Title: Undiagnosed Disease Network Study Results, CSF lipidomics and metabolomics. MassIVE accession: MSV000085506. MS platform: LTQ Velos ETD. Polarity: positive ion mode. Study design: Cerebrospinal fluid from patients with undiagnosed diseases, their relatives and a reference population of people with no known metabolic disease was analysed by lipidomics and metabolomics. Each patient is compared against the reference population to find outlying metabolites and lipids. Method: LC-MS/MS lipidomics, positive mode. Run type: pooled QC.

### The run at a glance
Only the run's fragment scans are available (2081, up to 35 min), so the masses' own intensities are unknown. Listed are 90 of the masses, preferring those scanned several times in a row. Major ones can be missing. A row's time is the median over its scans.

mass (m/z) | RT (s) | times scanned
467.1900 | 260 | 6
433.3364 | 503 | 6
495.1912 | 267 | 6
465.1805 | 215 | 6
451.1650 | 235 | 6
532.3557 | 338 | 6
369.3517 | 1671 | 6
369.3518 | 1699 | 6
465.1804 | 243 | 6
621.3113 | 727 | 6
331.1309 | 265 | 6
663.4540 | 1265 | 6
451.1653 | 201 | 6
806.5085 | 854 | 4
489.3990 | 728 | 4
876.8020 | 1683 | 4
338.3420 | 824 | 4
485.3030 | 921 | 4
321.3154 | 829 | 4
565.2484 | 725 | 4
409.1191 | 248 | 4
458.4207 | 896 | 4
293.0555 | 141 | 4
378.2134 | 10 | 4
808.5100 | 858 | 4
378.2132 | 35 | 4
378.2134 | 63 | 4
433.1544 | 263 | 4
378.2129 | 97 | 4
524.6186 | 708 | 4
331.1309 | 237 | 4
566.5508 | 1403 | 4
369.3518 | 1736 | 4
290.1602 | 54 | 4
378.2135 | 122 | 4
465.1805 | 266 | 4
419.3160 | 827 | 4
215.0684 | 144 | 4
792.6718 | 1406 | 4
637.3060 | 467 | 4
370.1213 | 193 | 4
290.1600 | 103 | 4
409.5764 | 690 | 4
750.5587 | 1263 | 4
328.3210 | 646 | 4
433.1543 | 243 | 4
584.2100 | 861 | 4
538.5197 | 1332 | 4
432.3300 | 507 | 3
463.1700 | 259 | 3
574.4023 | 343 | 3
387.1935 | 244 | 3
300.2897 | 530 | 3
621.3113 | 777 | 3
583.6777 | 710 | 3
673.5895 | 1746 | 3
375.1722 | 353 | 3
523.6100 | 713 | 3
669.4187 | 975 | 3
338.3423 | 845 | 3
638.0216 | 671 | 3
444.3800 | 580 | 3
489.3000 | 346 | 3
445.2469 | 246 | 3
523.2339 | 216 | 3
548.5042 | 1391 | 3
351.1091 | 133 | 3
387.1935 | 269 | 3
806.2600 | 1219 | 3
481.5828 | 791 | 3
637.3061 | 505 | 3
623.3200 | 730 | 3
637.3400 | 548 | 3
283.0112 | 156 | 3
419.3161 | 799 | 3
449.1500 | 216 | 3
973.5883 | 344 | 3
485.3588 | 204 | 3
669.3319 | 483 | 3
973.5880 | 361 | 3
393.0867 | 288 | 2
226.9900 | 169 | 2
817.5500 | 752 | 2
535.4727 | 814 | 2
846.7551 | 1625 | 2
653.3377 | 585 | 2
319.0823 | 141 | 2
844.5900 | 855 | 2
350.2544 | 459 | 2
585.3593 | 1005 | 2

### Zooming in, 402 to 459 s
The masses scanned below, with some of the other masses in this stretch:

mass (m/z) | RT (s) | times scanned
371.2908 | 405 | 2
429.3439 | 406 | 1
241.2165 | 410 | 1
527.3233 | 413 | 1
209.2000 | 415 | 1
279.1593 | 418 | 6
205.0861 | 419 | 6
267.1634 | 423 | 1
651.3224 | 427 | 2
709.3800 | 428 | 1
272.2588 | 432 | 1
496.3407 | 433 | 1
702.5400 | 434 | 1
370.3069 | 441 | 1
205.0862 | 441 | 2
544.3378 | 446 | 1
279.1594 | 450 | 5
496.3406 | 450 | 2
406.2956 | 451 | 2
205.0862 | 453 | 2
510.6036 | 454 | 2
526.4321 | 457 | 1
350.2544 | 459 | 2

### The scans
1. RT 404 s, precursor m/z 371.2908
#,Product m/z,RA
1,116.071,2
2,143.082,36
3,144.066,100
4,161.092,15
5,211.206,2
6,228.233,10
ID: Likely formula C20H38N2O4 ([M+H]+, ion C20H39N2O4+). (p = 1.00). Likely class: Carboxylic acids and derivatives.
Peaks:
  143.082 C6H11N2O2+
  144.066 C6H10NO3+
  161.092 C6H13N2O3+
  228.233 C14H30NO+
Ranked candidates for C20H38N2O4 [M+H]+:
  0.23 CCCCCCCCCCCCCC(=O)NC(CCC(N)=O)C(=O)OC (in silico)
  0.77 none of these

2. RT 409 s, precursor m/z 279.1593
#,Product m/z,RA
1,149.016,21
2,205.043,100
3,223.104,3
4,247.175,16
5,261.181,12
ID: Composition C16H23O4+; not identified further. A better scan would help confirm this. Much of the strong signal is not assigned to this ion.

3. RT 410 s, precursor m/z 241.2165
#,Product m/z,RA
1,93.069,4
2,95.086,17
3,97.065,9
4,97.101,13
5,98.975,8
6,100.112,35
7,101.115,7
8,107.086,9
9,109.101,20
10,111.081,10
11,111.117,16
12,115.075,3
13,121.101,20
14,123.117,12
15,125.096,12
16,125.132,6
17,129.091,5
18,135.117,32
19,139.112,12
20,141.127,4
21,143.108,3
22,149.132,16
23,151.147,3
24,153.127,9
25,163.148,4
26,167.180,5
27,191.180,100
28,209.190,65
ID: Likely formula C15H28O2 ([M+H]+, ion C15H29O2+). (p = 0.96).
Peaks:
  95.086 C7H11+
  97.065 C6H9O+
  97.101 C7H13+
  107.086 C8H11+
  109.101 C8H13+
  111.081 C7H11O+
  111.117 C8H15+
  121.101 C9H13+
  123.117 C9H15+
  125.096 C8H13O+
  125.132 C9H17+
  129.091 C7H13O2+
  139.112 C9H15O+
  141.127 C9H17O+
  153.127 C10H17O+ loss of C5H12O
  163.148 C12H19+
  167.180 C12H23+ loss of C3H6O2
  191.180 C14H23+
  209.190 C14H25O+ loss of CH4O

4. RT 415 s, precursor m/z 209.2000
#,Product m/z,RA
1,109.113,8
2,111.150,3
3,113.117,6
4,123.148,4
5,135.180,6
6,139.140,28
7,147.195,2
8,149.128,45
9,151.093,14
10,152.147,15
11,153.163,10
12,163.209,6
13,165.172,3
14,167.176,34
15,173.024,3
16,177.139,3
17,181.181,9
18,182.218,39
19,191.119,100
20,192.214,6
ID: Likely siloxane background ion. A better scan would help confirm this. (p = 0.93)

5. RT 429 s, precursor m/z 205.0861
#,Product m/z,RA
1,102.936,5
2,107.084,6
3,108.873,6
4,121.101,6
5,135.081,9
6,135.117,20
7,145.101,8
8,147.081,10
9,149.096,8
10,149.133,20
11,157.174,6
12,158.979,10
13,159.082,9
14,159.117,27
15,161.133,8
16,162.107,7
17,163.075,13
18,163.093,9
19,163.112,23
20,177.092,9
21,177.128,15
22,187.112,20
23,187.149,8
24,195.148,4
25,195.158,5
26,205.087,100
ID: Tentative composition C12H13O3+. A better scan would help confirm this.

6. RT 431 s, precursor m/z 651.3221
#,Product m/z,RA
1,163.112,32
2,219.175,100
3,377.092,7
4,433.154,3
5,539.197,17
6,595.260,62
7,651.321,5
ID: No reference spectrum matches. Formula candidates: C30H51O15+ 0.76. Top candidate: [M+H]+ of C30H50O15. If C30H51O15+: assigned ions: 595.260 C26H43O15+, 539.197 C22H35O15+, 377.092 C11H21O14+, 219.175 C15H23O+, 163.112 C11H15O+. Mass differences fit C4H8 to 595.260.

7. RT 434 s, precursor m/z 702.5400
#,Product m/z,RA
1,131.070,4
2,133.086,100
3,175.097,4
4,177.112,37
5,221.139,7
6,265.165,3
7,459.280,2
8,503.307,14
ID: Likely formula C35H72O12 ([M+NH4]+, ion C35H76NO12+). (p = 0.95).
Peaks:
  131.070 C6H11O3+
  133.086 C6H13O3+
  177.112 C8H17O4+
  221.139 C10H21O5+
  503.307 C22H47O12+
Ranked candidates for C35H72O12 [M+NH4]+:
  0.26 CCCCCCCCCCCCCOCCOCCOCCOCCOCCOCCOCCOCCOCCOCCOCCO
  0.11 CC(C)CCCCCCCCCCOCCOCCOCCOCCOCCOCCOCCOCCOCCOCCOCCO
  0.63 none of these

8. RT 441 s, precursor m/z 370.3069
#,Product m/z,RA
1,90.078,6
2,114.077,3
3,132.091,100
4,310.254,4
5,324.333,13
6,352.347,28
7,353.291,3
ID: Composition C20H40N3O3+; not identified further. A better scan would help confirm this.

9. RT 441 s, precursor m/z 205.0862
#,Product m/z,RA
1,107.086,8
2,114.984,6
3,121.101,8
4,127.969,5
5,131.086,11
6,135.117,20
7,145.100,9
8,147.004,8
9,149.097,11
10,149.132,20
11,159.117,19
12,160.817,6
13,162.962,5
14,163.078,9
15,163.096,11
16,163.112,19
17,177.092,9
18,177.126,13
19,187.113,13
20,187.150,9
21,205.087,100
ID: Tentative composition C12H13O3+. A better scan would help confirm this.

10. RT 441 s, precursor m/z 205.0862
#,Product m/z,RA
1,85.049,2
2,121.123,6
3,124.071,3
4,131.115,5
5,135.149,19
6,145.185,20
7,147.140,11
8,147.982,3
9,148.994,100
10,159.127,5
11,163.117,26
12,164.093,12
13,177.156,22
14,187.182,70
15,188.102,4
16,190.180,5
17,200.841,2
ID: Tentative composition C12H13O3+. A better scan would help confirm this. Much of the strong signal is not assigned to this ion.

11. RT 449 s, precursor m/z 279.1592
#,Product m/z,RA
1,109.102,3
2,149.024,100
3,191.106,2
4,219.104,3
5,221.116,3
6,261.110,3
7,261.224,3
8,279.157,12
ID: [M+H]+ of C16H22O4; a weak lead is Dibutyl phthalate, CCCCOC(=O)c1ccccc1C(=O)OCCCC or something close to it. A better scan would help confirm this. (p = 0.61).
Peaks:
  149.024 C8H5O3+
  279.157 C16H23O4+ (precursor)

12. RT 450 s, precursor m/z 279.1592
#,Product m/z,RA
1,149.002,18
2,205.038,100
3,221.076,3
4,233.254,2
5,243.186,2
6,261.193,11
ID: Composition C16H23O4+; not identified further. A better scan would help confirm this. Much of the strong signal is not assigned to this ion.

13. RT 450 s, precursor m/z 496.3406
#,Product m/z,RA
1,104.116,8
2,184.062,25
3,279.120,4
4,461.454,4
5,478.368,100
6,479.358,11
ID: Tentative composition C24H51NO7P+. Much of the strong signal is not assigned to this ion.

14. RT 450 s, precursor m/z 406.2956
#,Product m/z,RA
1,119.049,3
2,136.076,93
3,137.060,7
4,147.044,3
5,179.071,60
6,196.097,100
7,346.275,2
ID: [M+H]+ of C24H39NO4; probably methyl 3-(4-hydroxyphenyl)-2-(tetradecanoylamino)propanoate, CCCCCCCCCCCCCC(=O)NC(Cc1ccc(O)cc1)C(=O)OC or a near isomer. (p = 0.72).
Peaks:
  136.076 C8H10NO+
  137.060 C8H9O2+
  179.071 C10H11O3+
  196.097 C10H14NO3+

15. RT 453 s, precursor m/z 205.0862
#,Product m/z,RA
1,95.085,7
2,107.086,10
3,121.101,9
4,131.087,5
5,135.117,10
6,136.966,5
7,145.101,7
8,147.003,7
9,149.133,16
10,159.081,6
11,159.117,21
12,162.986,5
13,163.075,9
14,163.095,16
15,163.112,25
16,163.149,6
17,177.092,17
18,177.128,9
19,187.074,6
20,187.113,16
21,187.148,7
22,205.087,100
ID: Tentative composition C12H13O3+. A better scan would help confirm this.

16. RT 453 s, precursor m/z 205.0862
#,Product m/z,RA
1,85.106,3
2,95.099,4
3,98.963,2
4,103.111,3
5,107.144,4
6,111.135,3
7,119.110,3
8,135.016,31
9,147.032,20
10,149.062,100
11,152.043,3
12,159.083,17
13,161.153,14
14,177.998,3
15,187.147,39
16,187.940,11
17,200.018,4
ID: Tentative composition C12H13O3+. A better scan would help confirm this. Much of the strong signal is not assigned to this ion.

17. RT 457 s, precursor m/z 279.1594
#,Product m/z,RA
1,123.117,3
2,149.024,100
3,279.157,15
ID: [M+H]+ of C16H22O4; probably Dibutyl phthalate, CCCCOC(=O)c1ccccc1C(=O)OCCCC or a near isomer. (p = 0.79).
Peaks:
  149.024 C8H5O3+
  279.157 C16H23O4+ (precursor)

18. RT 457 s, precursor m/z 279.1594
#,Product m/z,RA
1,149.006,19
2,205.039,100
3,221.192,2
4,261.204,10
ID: Composition C16H23O4+; not identified further. A better scan would help confirm this. Much of the strong signal is not assigned to this ion.

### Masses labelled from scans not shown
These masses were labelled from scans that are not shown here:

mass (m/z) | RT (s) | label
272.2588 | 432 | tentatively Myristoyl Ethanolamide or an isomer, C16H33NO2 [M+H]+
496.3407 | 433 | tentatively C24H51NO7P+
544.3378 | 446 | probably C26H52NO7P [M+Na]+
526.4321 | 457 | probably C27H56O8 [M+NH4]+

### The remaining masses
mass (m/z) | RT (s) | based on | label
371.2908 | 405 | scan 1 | probably C20H38N2O4 [M+H]+
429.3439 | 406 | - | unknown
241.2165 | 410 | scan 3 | probably C15H28O2 [M+H]+
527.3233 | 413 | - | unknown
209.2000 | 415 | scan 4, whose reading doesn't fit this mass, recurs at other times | unknown (perhaps background, or a peak's tail)
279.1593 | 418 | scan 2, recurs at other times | probably C16H23O4+ (the spectrum may be mixed) (perhaps background, or a peak's tail)
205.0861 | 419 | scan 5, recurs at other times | tentatively C12H13O3+ (perhaps background, or a peak's tail)
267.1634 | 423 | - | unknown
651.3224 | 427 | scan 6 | unknown
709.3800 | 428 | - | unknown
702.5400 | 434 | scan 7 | probably C35H72O12 [M+NH4]+
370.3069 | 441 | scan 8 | probably C20H40N3O3+
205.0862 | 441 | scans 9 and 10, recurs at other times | tentatively C12H13O3+ (perhaps background, or a peak's tail)
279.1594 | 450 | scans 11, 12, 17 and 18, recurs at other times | likely Dibutyl phthalate or an isomer, C16H22O4 [M+H]+, usually a lab contaminant (perhaps background, or a peak's tail)
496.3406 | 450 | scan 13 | tentatively C24H51NO7P+ (the spectrum may be mixed)
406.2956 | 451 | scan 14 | likely methyl 3-(4-hydroxyphenyl)-2-(tetradecanoylamino)propanoate or an isomer, C24H39NO4 [M+H]+
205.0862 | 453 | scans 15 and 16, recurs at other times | tentatively C12H13O3+ (perhaps background, or a peak's tail)
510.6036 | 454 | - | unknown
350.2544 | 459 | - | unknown